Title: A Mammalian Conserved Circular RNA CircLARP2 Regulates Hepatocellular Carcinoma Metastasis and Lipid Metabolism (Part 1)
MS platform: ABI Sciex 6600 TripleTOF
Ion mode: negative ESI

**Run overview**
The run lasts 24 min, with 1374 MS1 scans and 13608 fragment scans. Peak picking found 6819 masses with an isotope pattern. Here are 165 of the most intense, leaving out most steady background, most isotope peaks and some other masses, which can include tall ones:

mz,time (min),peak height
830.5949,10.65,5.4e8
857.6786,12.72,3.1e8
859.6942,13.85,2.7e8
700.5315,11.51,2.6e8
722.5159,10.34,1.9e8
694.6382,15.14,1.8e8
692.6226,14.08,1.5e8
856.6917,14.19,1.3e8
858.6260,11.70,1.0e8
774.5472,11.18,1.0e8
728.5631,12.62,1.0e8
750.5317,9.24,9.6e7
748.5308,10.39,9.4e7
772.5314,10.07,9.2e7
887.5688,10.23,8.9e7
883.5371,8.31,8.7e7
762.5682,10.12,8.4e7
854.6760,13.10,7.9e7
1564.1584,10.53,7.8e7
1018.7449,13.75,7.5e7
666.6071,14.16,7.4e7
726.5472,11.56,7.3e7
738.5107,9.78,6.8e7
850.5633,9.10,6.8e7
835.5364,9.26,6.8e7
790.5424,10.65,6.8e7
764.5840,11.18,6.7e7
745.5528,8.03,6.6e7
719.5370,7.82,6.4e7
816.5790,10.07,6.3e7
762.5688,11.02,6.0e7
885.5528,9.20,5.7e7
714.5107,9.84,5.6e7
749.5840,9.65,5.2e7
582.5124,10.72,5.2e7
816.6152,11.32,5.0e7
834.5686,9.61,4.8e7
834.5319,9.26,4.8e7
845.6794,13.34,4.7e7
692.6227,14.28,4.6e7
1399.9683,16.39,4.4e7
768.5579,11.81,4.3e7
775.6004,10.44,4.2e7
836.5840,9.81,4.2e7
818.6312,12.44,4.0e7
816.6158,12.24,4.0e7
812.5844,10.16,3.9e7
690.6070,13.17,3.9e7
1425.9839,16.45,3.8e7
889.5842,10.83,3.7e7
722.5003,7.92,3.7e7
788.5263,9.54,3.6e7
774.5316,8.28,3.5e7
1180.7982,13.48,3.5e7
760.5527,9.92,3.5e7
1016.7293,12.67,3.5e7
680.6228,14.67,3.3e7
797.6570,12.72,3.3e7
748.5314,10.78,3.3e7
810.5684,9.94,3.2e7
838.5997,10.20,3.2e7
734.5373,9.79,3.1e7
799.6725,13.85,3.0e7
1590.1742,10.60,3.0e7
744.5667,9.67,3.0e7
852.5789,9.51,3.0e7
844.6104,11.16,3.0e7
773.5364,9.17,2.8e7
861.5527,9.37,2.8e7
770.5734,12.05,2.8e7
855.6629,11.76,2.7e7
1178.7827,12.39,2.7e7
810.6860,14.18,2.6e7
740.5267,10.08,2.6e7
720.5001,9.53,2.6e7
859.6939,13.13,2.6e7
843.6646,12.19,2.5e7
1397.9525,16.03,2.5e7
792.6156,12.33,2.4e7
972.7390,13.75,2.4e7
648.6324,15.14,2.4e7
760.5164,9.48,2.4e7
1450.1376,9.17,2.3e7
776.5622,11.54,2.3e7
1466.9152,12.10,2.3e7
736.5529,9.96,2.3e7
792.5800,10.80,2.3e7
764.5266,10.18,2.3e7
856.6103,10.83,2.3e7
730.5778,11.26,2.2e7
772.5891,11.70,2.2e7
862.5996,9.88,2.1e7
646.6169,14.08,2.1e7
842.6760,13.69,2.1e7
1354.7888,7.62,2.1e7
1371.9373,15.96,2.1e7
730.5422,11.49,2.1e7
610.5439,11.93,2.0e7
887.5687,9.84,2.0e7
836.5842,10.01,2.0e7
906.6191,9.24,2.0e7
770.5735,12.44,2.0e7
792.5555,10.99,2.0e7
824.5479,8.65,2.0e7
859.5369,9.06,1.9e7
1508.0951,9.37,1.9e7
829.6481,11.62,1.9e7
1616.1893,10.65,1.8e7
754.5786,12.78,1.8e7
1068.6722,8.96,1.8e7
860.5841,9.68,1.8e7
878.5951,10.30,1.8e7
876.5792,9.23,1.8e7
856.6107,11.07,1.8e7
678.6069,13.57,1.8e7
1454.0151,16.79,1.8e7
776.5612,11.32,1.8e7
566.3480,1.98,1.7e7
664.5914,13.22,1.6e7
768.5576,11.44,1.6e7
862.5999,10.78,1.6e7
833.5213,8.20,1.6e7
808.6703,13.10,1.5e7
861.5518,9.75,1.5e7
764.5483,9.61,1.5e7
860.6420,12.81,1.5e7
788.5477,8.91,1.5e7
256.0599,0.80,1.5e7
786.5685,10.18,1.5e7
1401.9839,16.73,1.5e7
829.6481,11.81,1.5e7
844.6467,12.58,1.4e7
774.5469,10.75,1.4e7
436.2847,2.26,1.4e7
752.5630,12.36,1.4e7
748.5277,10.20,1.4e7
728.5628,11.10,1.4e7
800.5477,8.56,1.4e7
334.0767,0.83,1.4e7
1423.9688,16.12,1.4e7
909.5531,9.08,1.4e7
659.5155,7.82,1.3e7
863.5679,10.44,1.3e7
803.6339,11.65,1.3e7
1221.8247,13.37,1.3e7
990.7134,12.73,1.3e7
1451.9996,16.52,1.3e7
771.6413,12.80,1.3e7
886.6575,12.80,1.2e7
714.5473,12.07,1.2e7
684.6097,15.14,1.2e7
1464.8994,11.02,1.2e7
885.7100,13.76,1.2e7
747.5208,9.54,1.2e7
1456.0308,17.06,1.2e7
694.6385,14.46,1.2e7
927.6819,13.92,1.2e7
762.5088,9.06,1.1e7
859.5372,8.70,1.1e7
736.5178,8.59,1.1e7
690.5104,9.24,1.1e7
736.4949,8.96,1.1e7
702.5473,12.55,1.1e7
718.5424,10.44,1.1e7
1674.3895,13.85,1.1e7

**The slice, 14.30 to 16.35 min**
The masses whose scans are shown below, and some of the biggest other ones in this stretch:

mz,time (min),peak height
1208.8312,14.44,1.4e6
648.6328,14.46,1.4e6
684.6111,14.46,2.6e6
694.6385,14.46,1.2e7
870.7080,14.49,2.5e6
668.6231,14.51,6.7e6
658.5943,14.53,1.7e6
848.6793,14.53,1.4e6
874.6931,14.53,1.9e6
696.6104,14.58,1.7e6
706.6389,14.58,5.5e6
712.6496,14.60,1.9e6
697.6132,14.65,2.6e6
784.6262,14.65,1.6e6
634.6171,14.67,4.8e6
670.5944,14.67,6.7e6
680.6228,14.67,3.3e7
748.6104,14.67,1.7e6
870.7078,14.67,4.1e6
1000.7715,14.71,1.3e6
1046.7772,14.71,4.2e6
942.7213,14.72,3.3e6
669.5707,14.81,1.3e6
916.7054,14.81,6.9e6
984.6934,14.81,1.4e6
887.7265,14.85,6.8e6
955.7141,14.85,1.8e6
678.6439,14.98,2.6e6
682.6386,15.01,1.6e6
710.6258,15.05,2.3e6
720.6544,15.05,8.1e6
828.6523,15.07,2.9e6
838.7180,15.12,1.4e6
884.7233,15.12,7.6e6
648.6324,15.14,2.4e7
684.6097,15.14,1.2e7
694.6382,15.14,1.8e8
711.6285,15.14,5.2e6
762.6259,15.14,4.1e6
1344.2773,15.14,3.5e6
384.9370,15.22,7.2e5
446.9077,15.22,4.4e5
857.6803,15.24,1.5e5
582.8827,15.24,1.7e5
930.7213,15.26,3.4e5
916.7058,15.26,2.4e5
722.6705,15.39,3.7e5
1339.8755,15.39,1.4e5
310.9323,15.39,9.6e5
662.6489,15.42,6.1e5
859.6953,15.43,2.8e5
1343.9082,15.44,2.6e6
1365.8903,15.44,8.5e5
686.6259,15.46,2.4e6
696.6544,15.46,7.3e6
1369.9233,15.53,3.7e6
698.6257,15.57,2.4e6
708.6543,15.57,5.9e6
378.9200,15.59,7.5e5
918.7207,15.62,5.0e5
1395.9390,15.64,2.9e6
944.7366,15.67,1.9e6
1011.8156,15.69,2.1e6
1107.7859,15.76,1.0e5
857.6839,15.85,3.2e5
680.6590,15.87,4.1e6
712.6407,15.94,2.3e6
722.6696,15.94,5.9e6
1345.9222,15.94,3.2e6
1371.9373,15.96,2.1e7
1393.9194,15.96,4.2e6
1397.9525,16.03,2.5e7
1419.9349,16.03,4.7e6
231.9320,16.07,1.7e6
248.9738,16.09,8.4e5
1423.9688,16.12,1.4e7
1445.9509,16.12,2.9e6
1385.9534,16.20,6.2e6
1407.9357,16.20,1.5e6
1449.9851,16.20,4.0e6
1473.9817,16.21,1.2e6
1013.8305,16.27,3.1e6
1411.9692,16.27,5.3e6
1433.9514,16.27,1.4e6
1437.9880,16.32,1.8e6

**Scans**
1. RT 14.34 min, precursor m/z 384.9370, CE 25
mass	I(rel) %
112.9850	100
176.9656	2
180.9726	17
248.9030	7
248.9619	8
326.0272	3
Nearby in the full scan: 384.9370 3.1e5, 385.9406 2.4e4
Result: Reads as salt cluster ion (C6O6F9Na2-). Estimated probability 0.96.

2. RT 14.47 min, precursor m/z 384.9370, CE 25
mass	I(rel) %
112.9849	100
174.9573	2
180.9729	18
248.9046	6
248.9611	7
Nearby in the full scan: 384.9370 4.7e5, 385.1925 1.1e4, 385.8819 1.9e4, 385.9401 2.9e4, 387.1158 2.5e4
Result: Reads as salt cluster ion (C6O6F9Na2-). Estimated probability 0.96.

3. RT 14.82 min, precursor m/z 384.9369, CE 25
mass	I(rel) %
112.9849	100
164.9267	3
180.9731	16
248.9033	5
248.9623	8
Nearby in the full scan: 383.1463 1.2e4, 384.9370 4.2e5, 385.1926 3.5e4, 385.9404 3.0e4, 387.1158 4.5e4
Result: Reads as salt cluster ion (C6O6F9Na2-). Estimated probability 0.96.

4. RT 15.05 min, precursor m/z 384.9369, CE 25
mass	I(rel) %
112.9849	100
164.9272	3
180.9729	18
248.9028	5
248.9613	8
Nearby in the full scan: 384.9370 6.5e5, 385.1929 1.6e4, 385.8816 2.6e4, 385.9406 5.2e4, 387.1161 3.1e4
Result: Reads as salt cluster ion (C6O6F9Na2-). Estimated probability 0.96.

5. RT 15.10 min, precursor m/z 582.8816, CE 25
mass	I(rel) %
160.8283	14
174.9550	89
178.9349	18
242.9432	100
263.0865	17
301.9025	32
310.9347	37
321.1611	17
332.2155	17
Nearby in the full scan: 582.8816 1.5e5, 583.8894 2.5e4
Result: Likely inorganic or metal-containing ion. This scan alone may not settle the call. Estimated probability 0.78.

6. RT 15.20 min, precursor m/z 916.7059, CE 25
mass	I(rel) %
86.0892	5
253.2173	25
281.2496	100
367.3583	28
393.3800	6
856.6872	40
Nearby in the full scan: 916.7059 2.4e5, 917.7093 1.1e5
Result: PC 18:1_24:0, C50H98NO8P, [M+HCOO]-; phosphatidylcholine by its class-specific fragments.
Peaks:
- 253.2173 C16H29O2-
- 281.2496 C18H33O2-
- 367.3583 C24H47O2-

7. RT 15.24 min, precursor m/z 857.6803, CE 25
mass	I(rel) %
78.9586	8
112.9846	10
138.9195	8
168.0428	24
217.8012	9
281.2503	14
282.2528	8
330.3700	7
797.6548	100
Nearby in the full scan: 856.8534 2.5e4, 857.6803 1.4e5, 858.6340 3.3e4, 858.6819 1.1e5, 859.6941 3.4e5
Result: sphingomyelin; SM 42:2;O2; C47H93N2O6P; [M+HCOO]-.
Peaks:
- 78.9586 O3P-
- 168.0428 C4H11NO4P-
- 281.2503 C18H33O2-
- 797.6548 C46H90N2O6P-

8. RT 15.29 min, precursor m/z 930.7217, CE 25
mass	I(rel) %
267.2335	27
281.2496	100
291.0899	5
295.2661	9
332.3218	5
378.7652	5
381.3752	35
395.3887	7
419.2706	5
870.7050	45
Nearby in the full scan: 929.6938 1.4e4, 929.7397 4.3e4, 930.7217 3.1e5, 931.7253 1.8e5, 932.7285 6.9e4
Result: Tentative composition C52H101NO10P-. Estimated probability 0.84.
Peaks:
- 267.2335 C17H31O2-
- 281.2496 C18H33O2-
- 295.2661 C19H35O2-
- 381.3752 C25H49O2-

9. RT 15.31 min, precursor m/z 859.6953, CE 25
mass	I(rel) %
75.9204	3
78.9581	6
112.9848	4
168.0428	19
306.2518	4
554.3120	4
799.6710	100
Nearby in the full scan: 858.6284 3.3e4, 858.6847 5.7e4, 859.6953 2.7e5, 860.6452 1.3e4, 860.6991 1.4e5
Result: Lipid: SM 42:1;O2 (C47H95N2O6P, [M+HCOO]-).
Peaks:
- 168.0428 C4H11NO4P-
- 799.6710 C46H92N2O6P-

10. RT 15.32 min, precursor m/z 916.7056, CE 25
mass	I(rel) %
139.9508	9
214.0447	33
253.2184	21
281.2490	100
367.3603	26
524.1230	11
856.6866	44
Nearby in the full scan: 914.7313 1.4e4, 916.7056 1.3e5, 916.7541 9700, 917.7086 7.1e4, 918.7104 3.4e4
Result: phosphatidylcholine; PC 18:1_24:0; C50H98NO8P; [M+HCOO]-.
Peaks:
- 253.2184 C16H29O2-
- 281.2490 C18H33O2-
- 367.3603 C24H47O2-

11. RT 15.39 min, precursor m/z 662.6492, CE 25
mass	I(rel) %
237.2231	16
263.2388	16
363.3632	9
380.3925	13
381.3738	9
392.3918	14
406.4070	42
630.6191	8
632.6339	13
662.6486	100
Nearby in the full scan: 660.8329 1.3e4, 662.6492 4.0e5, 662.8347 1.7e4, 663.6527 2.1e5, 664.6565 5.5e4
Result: C43H84NO3-; most likely C43H85NO3 as [M-H]-. No structure assigned. Estimated probability 0.98. Class: Sphingolipids.
Peaks:
- 237.2231 C16H29O-
- 263.2388 C18H31O-
- 381.3738 C25H49O2-
- 392.3918 C26H50NO-
- 406.4070 C27H52NO-
- 662.6486 C43H84NO3- (precursor)

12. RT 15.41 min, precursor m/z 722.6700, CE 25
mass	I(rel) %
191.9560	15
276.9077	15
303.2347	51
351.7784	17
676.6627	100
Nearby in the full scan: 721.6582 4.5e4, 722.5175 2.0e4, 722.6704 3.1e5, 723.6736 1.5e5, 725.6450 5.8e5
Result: Composition C45H88NO5-; not identified further. Estimated probability 0.92. Class: Sphingolipids.
Peaks:
- 303.2347 C20H31O2-
- 676.6627 C44H86NO3-

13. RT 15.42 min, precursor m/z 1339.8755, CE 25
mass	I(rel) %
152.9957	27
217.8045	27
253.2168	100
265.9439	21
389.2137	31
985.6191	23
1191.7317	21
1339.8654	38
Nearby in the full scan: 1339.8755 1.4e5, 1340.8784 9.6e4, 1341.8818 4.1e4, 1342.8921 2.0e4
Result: Tentative composition C73H129O17P2-.

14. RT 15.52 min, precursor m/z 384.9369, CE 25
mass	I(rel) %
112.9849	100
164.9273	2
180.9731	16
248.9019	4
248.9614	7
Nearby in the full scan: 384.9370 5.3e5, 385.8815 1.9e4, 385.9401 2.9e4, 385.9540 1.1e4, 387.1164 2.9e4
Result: Reads as salt cluster ion (C6O6F9Na2-). Estimated probability 0.96.

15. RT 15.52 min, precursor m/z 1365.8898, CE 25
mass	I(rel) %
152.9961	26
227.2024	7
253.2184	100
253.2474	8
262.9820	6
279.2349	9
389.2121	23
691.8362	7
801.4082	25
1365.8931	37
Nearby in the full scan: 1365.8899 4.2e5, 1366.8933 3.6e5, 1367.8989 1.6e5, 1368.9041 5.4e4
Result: Tentatively the lipid CL 64:4 (C73H134O17P2, [M+Na-2H]-). Another ion of the same compound would help confirm this. Estimated probability 0.56.
Peaks:
- 227.2024 C14H27O2-
- 253.2184 C16H29O2-
- 1365.8931 C73H132NaO17P2- (precursor)

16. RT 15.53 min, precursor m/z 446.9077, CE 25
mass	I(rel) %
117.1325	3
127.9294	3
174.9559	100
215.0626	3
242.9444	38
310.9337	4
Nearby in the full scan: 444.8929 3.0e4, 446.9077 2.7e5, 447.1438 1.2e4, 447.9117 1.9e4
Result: Likely inorganic or metal-containing ion. Estimated probability 0.80.

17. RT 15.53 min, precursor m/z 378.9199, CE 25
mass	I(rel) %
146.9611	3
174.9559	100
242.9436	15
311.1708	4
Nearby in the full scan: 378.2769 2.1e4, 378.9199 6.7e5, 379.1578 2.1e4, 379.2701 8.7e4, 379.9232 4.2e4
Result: Likely inorganic or metal-containing ion. Estimated probability 0.80.

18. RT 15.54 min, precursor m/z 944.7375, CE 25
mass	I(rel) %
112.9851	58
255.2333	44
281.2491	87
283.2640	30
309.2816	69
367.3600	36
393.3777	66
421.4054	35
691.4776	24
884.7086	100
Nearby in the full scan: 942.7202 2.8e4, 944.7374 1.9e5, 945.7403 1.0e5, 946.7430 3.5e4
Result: Composition C53H103NO10P-; not identified further. This scan alone may not settle the call.

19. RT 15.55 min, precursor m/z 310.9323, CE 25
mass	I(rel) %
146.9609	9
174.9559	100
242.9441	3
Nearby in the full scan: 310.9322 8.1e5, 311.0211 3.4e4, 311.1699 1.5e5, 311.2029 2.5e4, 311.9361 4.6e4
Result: Likely inorganic or metal-containing ion. Estimated probability 0.80.

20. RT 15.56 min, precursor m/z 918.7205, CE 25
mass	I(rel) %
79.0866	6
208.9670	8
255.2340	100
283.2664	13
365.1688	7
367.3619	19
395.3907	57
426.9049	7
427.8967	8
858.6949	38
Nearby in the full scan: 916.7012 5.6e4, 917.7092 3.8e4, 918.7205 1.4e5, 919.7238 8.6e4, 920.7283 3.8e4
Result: phosphatidylcholine; PC 16:0_26:0; C50H100NO8P; [M+HCOO]-.
Peaks:
- 255.2340 C16H31O2-
- 395.3907 C26H51O2-

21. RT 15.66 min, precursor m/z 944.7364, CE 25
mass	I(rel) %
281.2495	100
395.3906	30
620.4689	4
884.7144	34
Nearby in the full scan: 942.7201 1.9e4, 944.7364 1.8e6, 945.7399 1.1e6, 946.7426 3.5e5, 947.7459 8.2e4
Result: The fragments point to phosphatidylcholine: PC 18:1_26:0, C52H102NO8P, [M+HCOO]-.
Peaks:
- 281.2495 C18H33O2-
- 395.3906 C26H51O2-
- 620.4689 C33H67NO7P-
- 884.7144 C51H99NO8P-

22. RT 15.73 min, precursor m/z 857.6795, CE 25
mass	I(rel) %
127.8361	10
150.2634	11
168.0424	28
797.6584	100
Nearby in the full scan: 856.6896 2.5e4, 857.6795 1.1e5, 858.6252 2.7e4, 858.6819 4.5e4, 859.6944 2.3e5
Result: Probably SM 41:2;O2, C46H91N2O6P, as [M+CH3COO]-. Estimated probability 0.81.
Peaks:
- 168.0424 C8H8O4-•
- 797.6584 C46H90N2O6P-

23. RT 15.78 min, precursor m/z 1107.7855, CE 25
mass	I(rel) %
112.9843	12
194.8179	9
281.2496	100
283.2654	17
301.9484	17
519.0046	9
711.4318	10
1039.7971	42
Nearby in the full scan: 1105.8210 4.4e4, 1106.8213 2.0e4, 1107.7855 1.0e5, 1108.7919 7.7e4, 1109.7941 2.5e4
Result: Tentative composition C61H113NaO13P-. Another ion of the same compound would help confirm this. Estimated probability 0.52.
Peaks:
- 281.2496 C18H33O2-
- 283.2654 C18H35O2-

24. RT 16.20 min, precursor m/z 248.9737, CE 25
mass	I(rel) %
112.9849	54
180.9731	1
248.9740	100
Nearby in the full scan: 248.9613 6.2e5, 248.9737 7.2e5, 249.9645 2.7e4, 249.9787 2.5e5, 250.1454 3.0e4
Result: Likely inorganic or metal-containing ion. This scan alone may not settle the call. Estimated probability 0.78.

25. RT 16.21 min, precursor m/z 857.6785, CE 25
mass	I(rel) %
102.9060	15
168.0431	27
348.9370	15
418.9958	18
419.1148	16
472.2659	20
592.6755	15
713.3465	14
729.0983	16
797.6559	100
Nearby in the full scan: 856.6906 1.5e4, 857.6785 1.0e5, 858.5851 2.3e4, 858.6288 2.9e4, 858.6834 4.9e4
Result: Level 3: SM 42:2;O2 | C47H93N2O6P | [M+HCOO]-.
Peaks:
- 168.0431 C4H11NO4P-
- 797.6559 C46H90N2O6P-

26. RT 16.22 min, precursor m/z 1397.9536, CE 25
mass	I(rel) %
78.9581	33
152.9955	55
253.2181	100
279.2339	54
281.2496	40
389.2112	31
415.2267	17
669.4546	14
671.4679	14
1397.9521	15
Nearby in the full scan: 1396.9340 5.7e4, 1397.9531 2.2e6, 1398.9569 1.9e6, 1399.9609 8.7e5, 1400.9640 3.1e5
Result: Tentatively the lipid CL 68:5 (C77H140O17P2, [M-H]-). This scan alone may not settle the call. Estimated probability 0.50.
Peaks:
- 152.9955 C3H6O5P-
- 253.2181 C16H29O2-
- 279.2339 C18H31O2-
- 281.2496 C18H33O2-
- 389.2112 C19H34O6P-
- 415.2267 C21H36O6P-
- 1397.9521 C77H139O17P2- (precursor)

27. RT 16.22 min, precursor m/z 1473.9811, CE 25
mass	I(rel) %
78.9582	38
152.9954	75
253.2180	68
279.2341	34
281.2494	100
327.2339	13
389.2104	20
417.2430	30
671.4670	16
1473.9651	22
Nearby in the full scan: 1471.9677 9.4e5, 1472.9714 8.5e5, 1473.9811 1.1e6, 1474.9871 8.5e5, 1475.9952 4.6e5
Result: Tentative composition C83H143O17P2-. Estimated probability 0.72. Class: Glycerophospholipids.
Peaks:
- 152.9954 C3H6O5P-
- 253.2180 C16H29O2-
- 279.2341 C18H31O2-
- 281.2494 C18H33O2-
- 327.2339 C22H31O2-
- 389.2104 C19H34O6P-
- 417.2430 C21H38O6P-

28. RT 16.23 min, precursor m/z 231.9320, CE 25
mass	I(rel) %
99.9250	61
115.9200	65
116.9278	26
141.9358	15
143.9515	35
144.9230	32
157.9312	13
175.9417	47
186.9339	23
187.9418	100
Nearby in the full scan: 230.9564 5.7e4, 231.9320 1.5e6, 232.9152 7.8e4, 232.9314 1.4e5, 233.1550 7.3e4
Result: Likely inorganic or metal-containing ion. Estimated probability 0.80.

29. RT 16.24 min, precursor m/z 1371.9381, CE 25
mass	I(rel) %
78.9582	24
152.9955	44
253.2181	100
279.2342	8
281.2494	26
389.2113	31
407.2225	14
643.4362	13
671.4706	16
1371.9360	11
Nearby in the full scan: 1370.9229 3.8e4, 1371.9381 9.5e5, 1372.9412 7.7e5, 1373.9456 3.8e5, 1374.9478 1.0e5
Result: Tentative composition C75H137O17P2-. Estimated probability 0.61.
Peaks:
- 152.9955 C3H6O5P-
- 253.2181 C16H29O2-
- 279.2342 C18H31O2-
- 281.2494 C18H33O2-
- 389.2113 C19H34O6P-
- 407.2225 C19H36O7P-
- 1371.9360 C75H137O17P2- (precursor)

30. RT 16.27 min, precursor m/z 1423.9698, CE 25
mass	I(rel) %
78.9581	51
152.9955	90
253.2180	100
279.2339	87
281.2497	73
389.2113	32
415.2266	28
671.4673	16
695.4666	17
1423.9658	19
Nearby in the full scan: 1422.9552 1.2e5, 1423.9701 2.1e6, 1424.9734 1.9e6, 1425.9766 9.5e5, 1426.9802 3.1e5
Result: Tentative composition C79H141O17P2-. Estimated probability 0.72.
Peaks:
- 152.9955 C3H6O5P-
- 253.2180 C16H29O2-
- 279.2339 C18H31O2-
- 281.2497 C18H33O2-
- 389.2113 C19H34O6P-
- 415.2266 C21H36O6P-
- 1423.9658 C79H141O17P2- (precursor)

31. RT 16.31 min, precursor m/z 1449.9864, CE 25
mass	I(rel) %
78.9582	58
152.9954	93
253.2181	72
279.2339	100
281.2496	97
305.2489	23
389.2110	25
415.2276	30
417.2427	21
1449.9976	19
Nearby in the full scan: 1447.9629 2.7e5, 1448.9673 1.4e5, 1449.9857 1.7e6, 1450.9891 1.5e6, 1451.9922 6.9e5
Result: Tentative composition C81H143O17P2-. Estimated probability 0.72. Class: Glycerophospholipids.
Peaks:
- 152.9954 C3H6O5P-
- 253.2181 C16H29O2-
- 279.2339 C18H31O2-
- 281.2496 C18H33O2-
- 305.2489 C20H33O2-
- 389.2110 C19H34O6P-
- 415.2276 C21H36O6P-
- 417.2427 C21H38O6P-
- 1449.9976 C81H143O17P2- (precursor)

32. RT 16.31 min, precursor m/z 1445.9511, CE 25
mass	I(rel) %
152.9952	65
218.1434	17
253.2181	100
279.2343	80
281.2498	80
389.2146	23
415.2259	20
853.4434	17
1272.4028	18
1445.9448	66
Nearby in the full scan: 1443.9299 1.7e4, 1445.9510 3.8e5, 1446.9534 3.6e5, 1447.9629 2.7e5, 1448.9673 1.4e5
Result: Tentative composition C79H140NaO17P2-. Another ion of the same compound would help confirm this. Estimated probability 0.69.
Peaks:
- 253.2181 C16H29O2-
- 279.2343 C18H31O2-
- 281.2498 C18H33O2-
- 1445.9448 C79H140NaO17P2- (precursor)

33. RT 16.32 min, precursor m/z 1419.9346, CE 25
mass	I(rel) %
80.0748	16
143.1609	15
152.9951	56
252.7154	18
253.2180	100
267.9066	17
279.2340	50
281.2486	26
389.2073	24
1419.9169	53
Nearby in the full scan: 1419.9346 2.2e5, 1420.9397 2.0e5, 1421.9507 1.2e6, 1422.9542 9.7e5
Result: Appears at about the same time as scan 26, and the two masses fit one molecule, C77H140O17P2, as [M-H]- there and [M+Na-2H]- here. The ion is then C77H138NaO17P2-.
Peaks:
- 253.2180 C16H29O2-
- 279.2340 C18H31O2-
- 281.2486 C18H33O2-

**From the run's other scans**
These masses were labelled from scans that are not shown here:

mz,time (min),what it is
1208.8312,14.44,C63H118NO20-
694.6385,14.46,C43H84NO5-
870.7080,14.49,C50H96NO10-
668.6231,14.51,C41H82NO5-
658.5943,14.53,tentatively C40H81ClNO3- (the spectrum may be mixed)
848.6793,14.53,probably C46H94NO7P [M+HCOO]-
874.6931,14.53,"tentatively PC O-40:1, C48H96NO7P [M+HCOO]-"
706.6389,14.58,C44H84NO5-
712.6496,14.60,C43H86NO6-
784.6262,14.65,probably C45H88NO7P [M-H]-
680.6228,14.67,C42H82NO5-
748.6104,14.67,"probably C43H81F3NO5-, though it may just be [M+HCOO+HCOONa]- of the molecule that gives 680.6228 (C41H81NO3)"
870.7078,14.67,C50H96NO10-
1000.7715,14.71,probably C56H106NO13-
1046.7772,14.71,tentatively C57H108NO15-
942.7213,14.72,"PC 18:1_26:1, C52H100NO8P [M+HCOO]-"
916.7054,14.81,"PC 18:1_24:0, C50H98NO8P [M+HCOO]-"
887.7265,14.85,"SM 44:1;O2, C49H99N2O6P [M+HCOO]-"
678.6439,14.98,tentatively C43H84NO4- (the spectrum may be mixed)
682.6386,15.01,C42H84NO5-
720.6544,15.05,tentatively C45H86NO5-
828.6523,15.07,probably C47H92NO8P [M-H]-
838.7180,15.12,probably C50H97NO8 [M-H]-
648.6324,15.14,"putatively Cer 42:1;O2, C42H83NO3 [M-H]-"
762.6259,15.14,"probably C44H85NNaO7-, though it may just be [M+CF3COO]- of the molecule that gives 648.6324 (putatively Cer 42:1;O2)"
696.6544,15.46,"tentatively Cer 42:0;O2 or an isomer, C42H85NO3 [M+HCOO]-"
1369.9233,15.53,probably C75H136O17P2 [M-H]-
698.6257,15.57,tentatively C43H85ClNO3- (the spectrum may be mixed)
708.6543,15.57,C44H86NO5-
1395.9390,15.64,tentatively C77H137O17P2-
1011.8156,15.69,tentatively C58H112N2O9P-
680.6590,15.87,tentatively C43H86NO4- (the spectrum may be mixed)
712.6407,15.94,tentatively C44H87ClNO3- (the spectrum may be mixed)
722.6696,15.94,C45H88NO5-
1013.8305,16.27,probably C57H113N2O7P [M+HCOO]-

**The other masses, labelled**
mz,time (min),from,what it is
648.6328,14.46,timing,probably [M-H]- of the molecule that gives 694.6385 (C42H83NO3)
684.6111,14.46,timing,probably [M+Cl]- of the molecule that gives 694.6385 (C42H83NO3)
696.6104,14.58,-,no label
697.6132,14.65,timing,probably [M+NO3]- of the molecule that gives 680.6228 (C41H81NO3)
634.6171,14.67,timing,probably [M-H]- of the molecule that gives 680.6228 (C41H81NO3)
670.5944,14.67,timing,probably [M+Cl]- of the molecule that gives 680.6228 (C41H81NO3)
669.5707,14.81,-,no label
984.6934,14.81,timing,probably [M+HCOO+HCOONa]- of the molecule that gives 916.7054 (PC 18:1_24:0)
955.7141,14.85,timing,probably [M+HCOO+HCOONa]- of the molecule that gives 887.7265 (SM 44:1;O2)
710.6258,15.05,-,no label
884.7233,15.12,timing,probably [M+HCOO]- of the molecule that gives 838.7180 (C50H97NO8)
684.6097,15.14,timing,probably [M+Cl]- of the molecule that gives 648.6324 (putatively Cer 42:1;O2)
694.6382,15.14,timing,probably [M+HCOO]- of the molecule that gives 648.6324 (putatively Cer 42:1;O2)
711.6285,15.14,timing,probably [M+NO3]- of the molecule that gives 648.6324 (putatively Cer 42:1;O2)
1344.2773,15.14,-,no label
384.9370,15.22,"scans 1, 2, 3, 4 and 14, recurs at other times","probably a salt cluster ion (perhaps background, or a peak's tail)"
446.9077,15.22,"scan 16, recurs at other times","probably an inorganic or metal-containing ion (perhaps background, or a peak's tail)"
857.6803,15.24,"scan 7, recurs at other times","SM 42:2;O2, C47H93N2O6P [M+HCOO]- (perhaps background, or a peak's tail)"
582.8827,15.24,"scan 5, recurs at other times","probably an inorganic or metal-containing ion (perhaps background, or a peak's tail)"
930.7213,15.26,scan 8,tentatively C52H101NO10P-
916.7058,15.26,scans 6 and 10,"PC 18:1_24:0, C50H98NO8P [M+HCOO]-"
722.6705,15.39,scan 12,C45H88NO5-
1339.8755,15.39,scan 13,tentatively C73H129O17P2-
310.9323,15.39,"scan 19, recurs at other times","probably an inorganic or metal-containing ion (perhaps background, or a peak's tail)"
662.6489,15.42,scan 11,probably C43H85NO3 [M-H]-
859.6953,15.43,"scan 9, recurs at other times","SM 42:1;O2, C47H95N2O6P [M+HCOO]- (perhaps background, or a peak's tail)"
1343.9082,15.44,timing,probably [M-H]- of the molecule that gives 1365.8903 (tentatively CL 64:4)
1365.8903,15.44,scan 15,"tentatively CL 64:4, C73H134O17P2 [M+Na-2H]-"
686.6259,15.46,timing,probably [M+Cl]- of the molecule that gives 696.6544 (tentatively Cer 42:0;O2 or an isomer)
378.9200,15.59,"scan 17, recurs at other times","probably an inorganic or metal-containing ion (perhaps background, or a peak's tail)"
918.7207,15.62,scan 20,"PC 16:0_26:0, C50H100NO8P [M+HCOO]-"
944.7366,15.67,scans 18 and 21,"PC 18:1_26:0, C52H102NO8P [M+HCOO]-"
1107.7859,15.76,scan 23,tentatively C61H113NaO13P-
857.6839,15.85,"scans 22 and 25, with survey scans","probably an isotope peak of 856.6842, and not the ion that its scan alone suggests"
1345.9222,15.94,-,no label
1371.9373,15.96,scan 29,tentatively C75H137O17P2-
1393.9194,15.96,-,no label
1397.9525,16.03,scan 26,"tentatively CL 68:5, C77H140O17P2 [M-H]-"
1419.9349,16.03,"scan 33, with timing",probably [M+Na-2H]- of the molecule that gives 1397.9525 (tentatively CL 68:5)
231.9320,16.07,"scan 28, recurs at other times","probably an inorganic or metal-containing ion (perhaps background, or a peak's tail)"
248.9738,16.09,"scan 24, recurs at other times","probably an inorganic or metal-containing ion (perhaps background, or a peak's tail)"
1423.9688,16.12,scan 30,tentatively C79H141O17P2-
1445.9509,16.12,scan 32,tentatively C79H140NaO17P2-
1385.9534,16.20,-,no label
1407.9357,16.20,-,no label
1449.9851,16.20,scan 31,tentatively C81H143O17P2-
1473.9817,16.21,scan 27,tentatively C83H143O17P2-
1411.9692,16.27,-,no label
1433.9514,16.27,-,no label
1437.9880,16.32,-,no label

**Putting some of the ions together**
- At 14.46 min, 3 masses probably come from one molecule, C42H83NO3: 694.6385 [M+HCOO]-, 648.6328 [M-H]- and 684.6111 [M+Cl]-.
- At 14.67 min, 4 masses probably come from one molecule, C41H81NO3: 680.6228 [M+HCOO]-, 634.6171 [M-H]-, 670.5944 [M+Cl]- and 697.6132 [M+NO3]-.
- At 14.81 min, 2 masses probably come from one molecule, PC 18:1_24:0 (C50H98NO8P): 916.7054 [M+HCOO]- and 984.6934 [M+HCOO+HCOONa]-.
- At 14.85 min, 2 masses probably come from one molecule, SM 44:1;O2 (C49H99N2O6P): 887.7265 [M+HCOO]- and 955.7141 [M+HCOO+HCOONa]-.
- At 15.12 min, 2 masses probably come from one molecule, C50H97NO8: 838.7180 [M-H]- and 884.7233 [M+HCOO]-.
- At 15.14 min, 4 masses probably come from one molecule, putatively Cer 42:1;O2 (C42H83NO3): 648.6324 [M-H]-, 694.6382 [M+HCOO]-, 684.6097 [M+Cl]- and 711.6285 [M+NO3]-.
- At 15.44 min, 2 masses probably come from one molecule, tentatively CL 64:4 (C73H134O17P2): 1365.8903 [M+Na-2H]- and 1343.9082 [M-H]-.
- At 15.46 min, 2 masses probably come from one molecule, tentatively Cer 42:0;O2 or an isomer (C42H85NO3): 696.6544 [M+HCOO]- and 686.6259 [M+Cl]-.
- At 16.03 min, 2 masses probably come from one molecule, tentatively CL 68:5 (C77H140O17P2): 1397.9525 [M-H]- and 1419.9349 [M+Na-2H]-.